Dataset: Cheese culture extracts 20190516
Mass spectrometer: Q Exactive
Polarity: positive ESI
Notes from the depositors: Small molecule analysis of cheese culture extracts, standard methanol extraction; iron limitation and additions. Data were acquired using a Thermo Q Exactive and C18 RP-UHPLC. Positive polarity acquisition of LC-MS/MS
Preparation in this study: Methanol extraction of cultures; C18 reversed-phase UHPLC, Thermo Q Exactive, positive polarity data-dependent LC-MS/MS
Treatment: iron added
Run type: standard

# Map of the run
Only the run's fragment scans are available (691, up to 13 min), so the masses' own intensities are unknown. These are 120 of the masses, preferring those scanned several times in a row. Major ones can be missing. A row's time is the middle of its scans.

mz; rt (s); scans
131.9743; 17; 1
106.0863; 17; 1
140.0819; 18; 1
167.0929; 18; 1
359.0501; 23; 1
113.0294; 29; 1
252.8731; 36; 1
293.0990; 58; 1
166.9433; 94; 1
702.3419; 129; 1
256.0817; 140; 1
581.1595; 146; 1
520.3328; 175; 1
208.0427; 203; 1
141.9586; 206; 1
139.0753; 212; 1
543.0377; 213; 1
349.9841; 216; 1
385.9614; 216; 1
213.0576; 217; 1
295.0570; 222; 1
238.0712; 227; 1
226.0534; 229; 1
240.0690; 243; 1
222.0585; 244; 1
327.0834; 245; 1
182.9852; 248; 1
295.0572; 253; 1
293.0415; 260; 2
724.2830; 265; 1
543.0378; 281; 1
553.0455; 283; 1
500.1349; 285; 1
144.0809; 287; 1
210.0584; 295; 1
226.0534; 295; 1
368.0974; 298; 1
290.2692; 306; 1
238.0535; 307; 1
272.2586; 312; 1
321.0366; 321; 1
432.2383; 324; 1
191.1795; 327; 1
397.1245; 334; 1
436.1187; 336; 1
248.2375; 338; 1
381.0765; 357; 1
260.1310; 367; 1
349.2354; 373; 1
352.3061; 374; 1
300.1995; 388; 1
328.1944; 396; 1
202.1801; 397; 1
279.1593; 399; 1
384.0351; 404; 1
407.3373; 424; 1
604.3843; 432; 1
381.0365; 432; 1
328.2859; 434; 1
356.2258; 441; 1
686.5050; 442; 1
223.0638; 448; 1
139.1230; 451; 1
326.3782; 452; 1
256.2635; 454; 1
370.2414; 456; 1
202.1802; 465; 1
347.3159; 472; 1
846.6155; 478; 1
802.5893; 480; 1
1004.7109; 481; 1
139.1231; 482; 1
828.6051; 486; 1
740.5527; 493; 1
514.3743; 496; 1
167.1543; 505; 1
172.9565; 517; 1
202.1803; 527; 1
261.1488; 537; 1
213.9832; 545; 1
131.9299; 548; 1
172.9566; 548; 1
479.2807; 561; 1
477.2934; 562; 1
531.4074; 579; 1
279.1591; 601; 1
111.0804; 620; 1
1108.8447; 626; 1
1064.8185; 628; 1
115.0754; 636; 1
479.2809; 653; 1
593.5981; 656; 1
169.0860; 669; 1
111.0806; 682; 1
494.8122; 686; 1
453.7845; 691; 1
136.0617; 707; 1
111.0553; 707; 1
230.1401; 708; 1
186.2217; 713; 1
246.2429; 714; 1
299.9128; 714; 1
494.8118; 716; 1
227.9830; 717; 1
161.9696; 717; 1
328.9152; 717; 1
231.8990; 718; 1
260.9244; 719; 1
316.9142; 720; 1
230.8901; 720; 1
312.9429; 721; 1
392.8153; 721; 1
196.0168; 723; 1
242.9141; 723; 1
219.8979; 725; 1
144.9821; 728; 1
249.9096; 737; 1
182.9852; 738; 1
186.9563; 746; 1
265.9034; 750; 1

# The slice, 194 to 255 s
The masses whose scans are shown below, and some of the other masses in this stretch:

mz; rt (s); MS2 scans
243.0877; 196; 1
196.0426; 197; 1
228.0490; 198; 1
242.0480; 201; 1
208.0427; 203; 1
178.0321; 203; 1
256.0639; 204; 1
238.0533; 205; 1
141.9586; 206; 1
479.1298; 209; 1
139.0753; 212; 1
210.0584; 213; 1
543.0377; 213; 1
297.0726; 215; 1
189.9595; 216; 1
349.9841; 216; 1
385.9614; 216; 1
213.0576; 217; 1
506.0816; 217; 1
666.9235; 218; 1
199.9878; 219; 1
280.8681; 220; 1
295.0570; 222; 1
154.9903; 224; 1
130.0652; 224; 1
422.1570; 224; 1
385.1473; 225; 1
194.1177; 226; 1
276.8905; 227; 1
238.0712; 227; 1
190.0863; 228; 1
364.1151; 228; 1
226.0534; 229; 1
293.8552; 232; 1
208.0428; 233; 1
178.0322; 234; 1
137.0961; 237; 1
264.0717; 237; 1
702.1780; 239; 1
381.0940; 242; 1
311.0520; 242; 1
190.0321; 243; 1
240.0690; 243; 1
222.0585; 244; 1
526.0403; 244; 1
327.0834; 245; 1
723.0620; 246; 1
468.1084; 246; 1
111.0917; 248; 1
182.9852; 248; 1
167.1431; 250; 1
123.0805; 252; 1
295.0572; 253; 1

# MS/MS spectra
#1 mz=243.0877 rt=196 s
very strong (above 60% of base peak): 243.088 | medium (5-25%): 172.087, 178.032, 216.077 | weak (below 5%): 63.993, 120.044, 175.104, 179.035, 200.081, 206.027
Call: C12H10N4O2, seen as [M+H]+; assigned to lumichrome, Cc1cc2nc3[nH]c(=O)[nH]c(=O)c3nc2cc1C. Confidence 0.90. Class: Pteridines and derivatives.
Possible structures for C12H10N4O2 [M+H]+ (probability):
  lumichrome, Cc1cc2nc3[nH]c(=O)[nH]c(=O)c3nc2cc1C 0.90
  other 0.10
Assigned peaks:
  243.088: precursor
  216.077: C11H10N3O2+ (HCN lost)
  200.081: C11H10N3O+ (HNCO lost)
  172.087: C10H10N3+ (C2HNO2 lost)
  120.044: C7H6NO+

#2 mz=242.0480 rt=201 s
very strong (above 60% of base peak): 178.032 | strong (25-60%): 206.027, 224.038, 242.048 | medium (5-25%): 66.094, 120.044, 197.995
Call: Ion C10H12NO4S+, likely [M+H]+ of C10H11NO4S; structure open. Confidence 0.98.
Possible structures for C10H11NO4S [M+H]+ (probability):
  O=C(O)c1ccccc1NC(CS)C(=O)O (in silico) 0.08
  Oc1ccccc1C1=NC(O)(C(O)O)CS1 (in silico) 0.04
  other 0.88
Assigned peaks:
  242.048: precursor
  224.038: C10H10NO3S+ (H2O lost)
  206.027: C10H8NO2S+ (2 H2O lost)
  178.032: C9H8NOS+ (CH2O2 + H2O lost)
  120.044: C7H6NO+

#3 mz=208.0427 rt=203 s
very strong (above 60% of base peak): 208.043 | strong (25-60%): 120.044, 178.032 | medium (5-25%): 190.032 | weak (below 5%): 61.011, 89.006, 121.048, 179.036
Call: Composition C10H10NO2S+; not identified further. Confidence 1.00.
Assigned peaks:
  208.043: precursor
  190.032: C10H8NOS+ (H2O lost)
  178.032: C9H8NOS+ (CH2O lost)
  120.044: C7H6NO+ (C3H4OS lost)
  89.006: C3H5OS+
  61.011: C2H5S+

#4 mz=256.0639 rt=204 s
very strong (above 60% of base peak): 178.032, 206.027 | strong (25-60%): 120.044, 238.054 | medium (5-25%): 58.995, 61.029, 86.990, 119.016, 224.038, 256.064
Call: Ion C11H14NO4S+, likely [M+H]+ of C11H13NO4S; structure open. Confidence 0.98.
Assigned peaks:
  256.064: precursor
  238.054: C11H12NO3S+ (H2O lost)
  224.038: C10H10NO3S+ (CH4O lost)
  206.027: C10H8NO2S+
  178.032: C9H8NOS+ (C2H6O3 lost)
  120.044: C7H6NO+
  119.016: C4H7O2S+
  86.990: C3H3OS+
  61.029: C2H5O2+
  58.995: C2H3S+

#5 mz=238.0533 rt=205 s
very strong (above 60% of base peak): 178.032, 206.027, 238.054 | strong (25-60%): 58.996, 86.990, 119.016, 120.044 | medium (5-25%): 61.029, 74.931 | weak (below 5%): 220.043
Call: Elutes with scan 4, and together they fit one molecule, C11H13NO4S, as [M+H]+ there and [M+H-H2O]+ here. The ion is then C11H12NO3S+.
Assigned peaks:
  238.054: precursor
  206.027: C10H8NO2S+ (CH4O lost)
  178.032: C9H8NOS+ (C2H4O2 lost)
  120.044: C7H6NO+
  119.016: C4H7O2S+
  86.990: C3H3OS+
  61.029: C2H5O2+
  58.996: C2H3S+

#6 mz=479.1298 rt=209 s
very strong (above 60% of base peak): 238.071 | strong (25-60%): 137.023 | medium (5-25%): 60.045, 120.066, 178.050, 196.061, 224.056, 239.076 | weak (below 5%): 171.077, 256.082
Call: Composition C21H23N2O11+; not identified further. Confidence 1.00.
Assigned peaks:
  256.082: C11H14NO6+
  238.071: C11H12NO5+
  224.056: C10H10NO5+
  196.061: C9H10NO4+
  178.050: C9H8NO3+
  171.077: C7H11N2O3+
  137.023: C7H5O3+
  120.066: C4H10NO3+
  60.045: C2H6NO+

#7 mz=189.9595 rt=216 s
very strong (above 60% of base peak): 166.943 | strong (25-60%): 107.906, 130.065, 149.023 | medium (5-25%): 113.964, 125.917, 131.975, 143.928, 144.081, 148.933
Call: Likely inorganic or metal-containing ion. Confidence 0.80.

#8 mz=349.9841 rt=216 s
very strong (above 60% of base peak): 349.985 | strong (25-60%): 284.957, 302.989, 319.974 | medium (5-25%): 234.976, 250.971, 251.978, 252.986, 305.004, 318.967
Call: Likely inorganic or metal-containing ion. Confidence 0.80.

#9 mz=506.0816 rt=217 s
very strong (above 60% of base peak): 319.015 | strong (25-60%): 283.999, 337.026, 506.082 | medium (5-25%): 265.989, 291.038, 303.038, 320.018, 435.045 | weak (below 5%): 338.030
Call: Formula candidates: C23H21N3NaO5S2+, score 0.13.

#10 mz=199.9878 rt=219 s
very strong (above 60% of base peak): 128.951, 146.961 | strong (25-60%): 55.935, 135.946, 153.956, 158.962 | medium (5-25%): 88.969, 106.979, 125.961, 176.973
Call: Likely inorganic or metal-containing ion. Confidence 0.80.

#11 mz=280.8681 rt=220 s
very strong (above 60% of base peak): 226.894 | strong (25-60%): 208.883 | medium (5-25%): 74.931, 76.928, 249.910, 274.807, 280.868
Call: Likely inorganic or metal-containing ion. Confidence 0.80.

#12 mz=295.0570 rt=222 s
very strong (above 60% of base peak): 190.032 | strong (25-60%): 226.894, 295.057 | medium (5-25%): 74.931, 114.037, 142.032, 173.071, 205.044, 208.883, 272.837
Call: Ion formula probably C13H15N2O2S2+. Another ion of the same compound would help confirm this. Confidence 0.76.
Assigned peaks:
  295.057: precursor
  205.044: C10H9N2OS+ (C3H6OS lost)
  190.032: C10H8NOS+
  173.071: C10H9N2O+
  142.032: C6H8NOS+
  114.037: C5H8NS+

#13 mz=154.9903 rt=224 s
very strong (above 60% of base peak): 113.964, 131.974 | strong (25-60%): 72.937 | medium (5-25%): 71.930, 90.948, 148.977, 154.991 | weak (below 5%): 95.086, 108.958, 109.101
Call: Likely inorganic or metal-containing ion. Confidence 0.80.

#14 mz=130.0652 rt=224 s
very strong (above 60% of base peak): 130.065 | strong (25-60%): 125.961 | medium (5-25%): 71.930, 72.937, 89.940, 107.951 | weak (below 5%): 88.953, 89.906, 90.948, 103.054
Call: Ion formula probably C9H8N+. Much of the strong signal is not assigned to this ion.

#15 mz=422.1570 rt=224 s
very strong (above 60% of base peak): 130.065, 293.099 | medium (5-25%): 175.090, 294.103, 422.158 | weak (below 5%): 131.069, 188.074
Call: Formula candidates: C20H28N3O3S2+, score 0.69. Top candidate: [M+H]+ of C20H27N3O3S2. If C20H28N3O3S2+: peaks explained: 175.090 C7H15N2OS+, 130.065 C9H8N+.

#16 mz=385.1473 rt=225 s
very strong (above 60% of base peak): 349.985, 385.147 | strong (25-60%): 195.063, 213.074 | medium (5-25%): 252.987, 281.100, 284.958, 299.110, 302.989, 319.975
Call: Ion formula probably C16H26NaO9+.

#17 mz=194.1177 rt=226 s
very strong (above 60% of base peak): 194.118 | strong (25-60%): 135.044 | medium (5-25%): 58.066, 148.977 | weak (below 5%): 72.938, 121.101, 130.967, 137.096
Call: Ion C11H16NO2+, likely [M+H]+ of C11H15NO2; structure open. Confidence 0.95.
Possible structures for C11H15NO2 [M+H]+ (probability):
  1,3-Benzodioxolylbutanamine, CCC(N)Cc1ccc2c(c1)OCO2 0.20
  3-[[ethyl(methyl)amino]methyl]benzoic acid, CCN(C)Cc1cccc(C(=O)O)c1 0.03
  CNC(C)Cc1cccc(C(=O)O)c1 (in silico) 0.03
  other 0.74
Assigned peaks:
  194.118: precursor
  137.096: C9H13O+ (C2H3NO lost)
  135.044: C8H7O2+ (C3H9N lost)
  121.101: C9H13+ (C2H3NO2 lost)
  58.066: C3H8N+

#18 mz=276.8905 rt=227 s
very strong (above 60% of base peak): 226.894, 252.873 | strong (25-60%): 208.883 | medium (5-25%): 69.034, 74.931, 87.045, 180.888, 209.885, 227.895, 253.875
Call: Likely inorganic or metal-containing ion. Confidence 0.65.

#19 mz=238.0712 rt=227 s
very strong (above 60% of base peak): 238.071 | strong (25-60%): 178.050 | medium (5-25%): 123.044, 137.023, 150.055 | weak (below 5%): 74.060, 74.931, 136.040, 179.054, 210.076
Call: Ion C11H12NO5+, likely [M+H]+ of C11H11NO5; structure open. Confidence 0.93. Class: Carboxylic acids and derivatives.
Possible structures for C11H11NO5 [M+H]+ (probability):
  COC(=O)C1COC(c2cccc(O)c2O)=N1 (in silico) 0.10
  COC(=O)C1COC(c2ccc(O)cc2O)=N1 (in silico) 0.03
  other 0.87
Assigned peaks:
  238.071: precursor
  210.076: C10H12NO4+ (CO lost)
  178.050: C9H8NO3+ (C2H4O2 lost)
  150.055: C8H8NO2+ (C3H4O3 lost)
  137.023: C7H5O3+
  136.040: C7H6NO2+
  123.044: C7H7O2+
  74.060: C3H8NO+

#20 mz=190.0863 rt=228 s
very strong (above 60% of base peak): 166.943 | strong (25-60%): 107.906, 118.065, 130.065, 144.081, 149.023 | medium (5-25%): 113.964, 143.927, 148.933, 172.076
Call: Ion C11H12NO2+, likely [M+H]+ of C11H11NO2; structure open. Much of the strong signal is not assigned to this ion.

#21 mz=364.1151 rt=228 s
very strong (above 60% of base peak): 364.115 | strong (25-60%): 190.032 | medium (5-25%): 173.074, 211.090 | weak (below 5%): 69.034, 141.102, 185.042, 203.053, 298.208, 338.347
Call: Ion C17H22N3O2S2+, likely [M+H]+ of C17H21N3O2S2; structure open. A better scan would help confirm this. Confidence 0.79.
Assigned peaks:
  364.115: precursor
  211.090: C10H15N2OS+
  203.053: C12H11OS+
  190.032: C10H8NOS+
  173.074: C7H13N2OS+
  141.102: C7H13N2O+
  69.034: C4H5O+

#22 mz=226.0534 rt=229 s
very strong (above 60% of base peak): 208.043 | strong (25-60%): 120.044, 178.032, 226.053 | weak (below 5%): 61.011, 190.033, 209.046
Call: Ion C10H12NO3S+, likely [M+H]+ of C10H11NO3S; structure open. Confidence 0.96.
Possible structures for C10H11NO3S [M+H]+ (probability):
  OCC1N=C(c2ccccc2O)SC1O (in silico) 0.05
  Oc1ccccc1C1=NC(C(O)O)CS1 (in silico) 0.04
  OCC1(O)CSC(c2ccccc2O)=N1 (in silico) 0.03
  other 0.88
Assigned peaks:
  226.053: precursor
  208.043: C10H10NO2S+ (H2O lost)
  190.033: C10H8NOS+ (2 H2O lost)
  178.032: C9H8NOS+ (CH4O2 lost)
  120.044: C7H6NO+

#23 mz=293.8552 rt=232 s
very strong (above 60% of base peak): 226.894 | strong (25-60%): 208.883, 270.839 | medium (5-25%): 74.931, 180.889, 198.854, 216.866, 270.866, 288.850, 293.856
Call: Likely inorganic or metal-containing ion. Confidence 0.80.

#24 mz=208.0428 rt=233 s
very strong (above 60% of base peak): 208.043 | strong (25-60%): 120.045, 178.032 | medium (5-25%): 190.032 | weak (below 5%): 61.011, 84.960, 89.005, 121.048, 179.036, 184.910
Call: Comes out with scan 22, and together they fit one molecule, C10H11NO3S, as [M+H]+ there and [M+H-H2O]+ here. So this ion is probably C10H10NO2S+.
Assigned peaks:
  208.043: precursor
  190.032: C10H8NOS+ (H2O lost)
  178.032: C9H8NOS+ (CH2O lost)
  120.045: C7H6NO+ (C3H4OS lost)
  89.005: C3H5OS+
  61.011: C2H5S+

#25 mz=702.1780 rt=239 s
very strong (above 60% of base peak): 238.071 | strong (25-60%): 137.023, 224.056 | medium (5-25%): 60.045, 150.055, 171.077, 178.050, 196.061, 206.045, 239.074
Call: Composition C31H32N3O16+; not identified further. Confidence 0.97.
Assigned peaks:
  238.071: C11H12NO5+
  224.056: C10H10NO5+
  206.045: C10H8NO4+
  196.061: C9H10NO4+
  178.050: C9H8NO3+
  171.077: C7H11N2O3+
  150.055: C8H8NO2+
  137.023: C7H5O3+
  60.045: C2H6NO+

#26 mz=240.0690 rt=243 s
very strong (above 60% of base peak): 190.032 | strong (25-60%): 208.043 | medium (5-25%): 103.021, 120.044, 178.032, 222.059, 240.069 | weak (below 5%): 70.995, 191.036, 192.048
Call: Ion C11H14NO3S+, likely [M+H]+ of C11H13NO3S; structure open. Confidence 0.97.
Possible structures for C11H13NO3S [M+H]+ (probability):
  COC(O)C1CSC(c2ccccc2O)=N1 (in silico) 0.09
  COCC1(O)CSC(c2ccccc2O)=N1 (in silico) 0.04
  COC1(CO)CSC(c2ccccc2O)=N1 (in silico) 0.03
  COC1SC(c2ccccc2O)=NC1CO (in silico) 0.03
  other 0.81
Assigned peaks:
  240.069: precursor
  222.059: C11H12NO2S+ (H2O lost)
  208.043: C10H10NO2S+ (CH4O lost)
  190.032: C10H8NOS+
  178.032: C9H8NOS+ (C2H6O2 lost)
  120.044: C7H6NO+
  103.021: C4H7OS+

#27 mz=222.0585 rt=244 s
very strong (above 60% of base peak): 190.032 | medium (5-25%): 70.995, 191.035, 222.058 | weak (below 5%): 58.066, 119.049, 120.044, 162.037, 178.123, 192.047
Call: Appears at about the same time as scan 26, and together they fit one molecule, C11H13NO3S, as [M+H]+ there and [M+H-H2O]+ here. That would make the ion C11H12NO2S+.
Assigned peaks:
  222.058: precursor
  190.032: C10H8NOS+ (CH4O lost)
  119.049: C8H7O+
  70.995: C3H3S+

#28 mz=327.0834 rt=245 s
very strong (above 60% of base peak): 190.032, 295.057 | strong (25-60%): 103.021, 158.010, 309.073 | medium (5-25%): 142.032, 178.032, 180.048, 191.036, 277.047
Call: Ion C14H19N2O3S2+, likely [M+H]+ of C14H18N2O3S2; structure open. Confidence 0.97.
Possible structures for C14H18N2O3S2 [M+H]+ (probability):
  COC(O)C1CSC(C2CSC(c3ccccc3O)=N2)N1 (in silico) 0.20
  other 0.80
Assigned peaks:
  309.073: C14H17N2O2S2+ (H2O lost)
  295.057: C13H15N2O2S2+ (CH4O lost)
  277.047: C13H13N2OS2+
  190.032: C10H8NOS+
  180.048: C9H10NOS+
  178.032: C9H8NOS+
  158.010: C6H8NS2+
  142.032: C6H8NOS+
  103.021: C4H7OS+

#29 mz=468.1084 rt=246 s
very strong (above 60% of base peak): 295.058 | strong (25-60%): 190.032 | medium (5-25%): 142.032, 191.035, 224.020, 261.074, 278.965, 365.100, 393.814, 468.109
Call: Ion C20H26N3O4S3+, likely [M+H]+ of C20H25N3O4S3; structure open. Confidence 0.91.
Possible structures for C20H25N3O4S3 [M+H]+ (probability):
  CC(C)(C1=NC(C(=O)O)CS1)C(O)C1CSC(C2CSC(c3ccccc3O)=N2)N1 (in silico) 0.13
  CC(C1=NC(C)(C(=O)O)CS1)C(O)C1CSC(C2CSC(c3ccccc3O)=N2)N1 (in silico) 0.06
  COC(=O)C1(C)CSC(CC(O)C2CSC(C3CSC(c4ccccc4O)=N3)N2)=N1 (in silico) 0.04
  other 0.77
Assigned peaks:
  468.109: precursor
  365.100: C17H21N2O3S2+
  295.058: C13H15N2O2S2+
  224.020: C10H10NOS2+
  190.032: C10H8NOS+
  142.032: C6H8NOS+

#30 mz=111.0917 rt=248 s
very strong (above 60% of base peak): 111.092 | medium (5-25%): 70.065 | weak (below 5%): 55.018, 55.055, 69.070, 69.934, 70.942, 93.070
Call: Composition C6H11N2+; not identified further. Confidence 1.00.
Assigned peaks:
  111.092: precursor
  70.065: C4H8N+ (C2H3N lost)
  69.070: C5H9+ (CH2N2 lost)
  55.055: C4H7+ (C2H4N2 lost)

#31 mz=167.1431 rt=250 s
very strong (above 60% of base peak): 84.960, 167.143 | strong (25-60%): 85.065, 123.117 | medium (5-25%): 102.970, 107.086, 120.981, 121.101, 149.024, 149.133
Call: Ion formula probably C11H19O+. This spectrum alone may not be enough to confirm it.

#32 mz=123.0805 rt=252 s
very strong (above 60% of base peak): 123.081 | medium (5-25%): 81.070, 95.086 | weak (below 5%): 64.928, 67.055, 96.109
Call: Ion C8H11O+, likely [M+H]+ of C8H10O; structure open. Confidence 0.96.
Possible structures for C8H10O [M+H]+ (probability):
  4-Ethylphenol, CCc1ccc(O)cc1 0.09
  2-Phenylethanol, OCCc1ccccc1 0.04
  2-Ethylphenol, CCc1ccccc1O 0.03
  2-Methylbenzyl alcohol, Cc1ccccc1CO 0.03
  other 0.81
Assigned peaks:
  123.081: precursor
  95.086: C7H11+ (CO lost)
  81.070: C6H9+ (C2H2O lost)
  67.055: C5H7+ (C3H4O lost)

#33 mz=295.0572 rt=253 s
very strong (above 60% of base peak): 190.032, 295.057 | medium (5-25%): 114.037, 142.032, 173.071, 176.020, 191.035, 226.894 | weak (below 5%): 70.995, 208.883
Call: Ion C13H15N2O2S2+, likely [M+H]+ of C13H14N2O2S2; structure open. Confidence 0.93.
Possible structures for C13H14N2O2S2 [M+H]+ (probability):
  O=CC1CSC(C2CSC(c3ccccc3O)=N2)N1 (in silico) 0.20
  other 0.80
Assigned peaks:
  295.057: precursor
  190.032: C10H8NOS+
  176.020: C6H10NOS2+
  173.071: C10H9N2O+
  142.032: C6H8NOS+
  114.037: C5H8NS+
  70.995: C3H3S+

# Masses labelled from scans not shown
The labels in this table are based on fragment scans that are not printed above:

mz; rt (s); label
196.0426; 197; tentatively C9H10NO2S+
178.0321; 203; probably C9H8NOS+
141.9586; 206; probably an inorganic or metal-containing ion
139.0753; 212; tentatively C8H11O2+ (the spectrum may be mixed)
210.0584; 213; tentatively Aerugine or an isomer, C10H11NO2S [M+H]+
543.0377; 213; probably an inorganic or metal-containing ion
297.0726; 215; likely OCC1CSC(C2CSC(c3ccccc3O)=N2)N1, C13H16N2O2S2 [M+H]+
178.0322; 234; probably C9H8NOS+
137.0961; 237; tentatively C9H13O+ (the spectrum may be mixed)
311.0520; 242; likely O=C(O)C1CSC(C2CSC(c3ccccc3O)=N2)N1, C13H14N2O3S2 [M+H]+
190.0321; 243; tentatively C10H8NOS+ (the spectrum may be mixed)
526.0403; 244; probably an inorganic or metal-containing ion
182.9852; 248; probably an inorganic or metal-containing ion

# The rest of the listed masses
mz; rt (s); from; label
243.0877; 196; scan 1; lumichrome, C12H10N4O2 [M+H]+
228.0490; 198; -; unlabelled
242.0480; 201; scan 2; probably C10H11NO4S [M+H]+
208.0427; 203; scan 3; C10H10NO2S+
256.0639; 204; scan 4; probably C11H13NO4S [M+H]+
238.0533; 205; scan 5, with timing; probably [M+H-H2O]+ of the molecule that gives 256.0639 (C11H13NO4S)
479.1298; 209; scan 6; C21H23N2O11+
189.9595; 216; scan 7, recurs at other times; probably an inorganic or metal-containing ion (perhaps background, or a peak's tail)
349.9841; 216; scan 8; probably an inorganic or metal-containing ion
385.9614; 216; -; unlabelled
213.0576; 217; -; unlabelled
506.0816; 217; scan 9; unlabelled
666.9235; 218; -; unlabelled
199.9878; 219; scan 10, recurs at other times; probably an inorganic or metal-containing ion (perhaps background, or a peak's tail)
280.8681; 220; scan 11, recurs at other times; probably an inorganic or metal-containing ion (perhaps background, or a peak's tail)
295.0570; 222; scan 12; tentatively C13H15N2O2S2+
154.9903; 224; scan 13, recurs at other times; probably an inorganic or metal-containing ion (perhaps background, or a peak's tail)
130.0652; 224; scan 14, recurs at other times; tentatively C9H8N+ (the spectrum may be mixed) (perhaps background, or a peak's tail)
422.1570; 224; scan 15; unlabelled
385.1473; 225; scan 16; tentatively C16H26NaO9+
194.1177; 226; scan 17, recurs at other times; probably C11H15NO2 [M+H]+ (perhaps background, or a peak's tail)
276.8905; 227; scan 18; probably an inorganic or metal-containing ion
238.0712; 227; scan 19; probably C11H11NO5 [M+H]+
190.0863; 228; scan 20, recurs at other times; probably C11H11NO2 [M+H]+ (the spectrum may be mixed) (perhaps background, or a peak's tail)
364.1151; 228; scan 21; probably C17H21N3O2S2 [M+H]+
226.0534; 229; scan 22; probably C10H11NO3S [M+H]+
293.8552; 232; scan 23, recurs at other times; probably an inorganic or metal-containing ion (perhaps background, or a peak's tail)
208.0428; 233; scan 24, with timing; probably [M+H-H2O]+ of the molecule that gives 226.0534 (C10H11NO3S)
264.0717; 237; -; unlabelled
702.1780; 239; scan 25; C31H32N3O16+
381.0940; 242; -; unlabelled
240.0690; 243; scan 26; probably C11H13NO3S [M+H]+
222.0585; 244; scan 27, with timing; probably [M+H-H2O]+ of the molecule that gives 240.0690 (C11H13NO3S)
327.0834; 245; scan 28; probably C14H18N2O3S2 [M+H]+
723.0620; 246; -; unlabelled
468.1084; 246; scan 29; probably C20H25N3O4S3 [M+H]+
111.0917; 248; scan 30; C6H11N2+
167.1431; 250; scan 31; tentatively C11H19O+
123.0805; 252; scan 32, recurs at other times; probably C8H10O [M+H]+ (perhaps background, or a peak's tail)
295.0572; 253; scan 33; probably C13H14N2O2S2 [M+H]+

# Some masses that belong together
- At 204 s, 2 masses probably come from one molecule, C11H13NO4S: 256.0639 [M+H]+ and 238.0533 [M+H-H2O]+.
- At 229 s, 2 masses probably come from one molecule, C10H11NO3S: 226.0534 [M+H]+ and 208.0428 [M+H-H2O]+.
- At 243 s, 2 masses probably come from one molecule, C11H13NO3S: 240.0690 [M+H]+ and 222.0585 [M+H-H2O]+.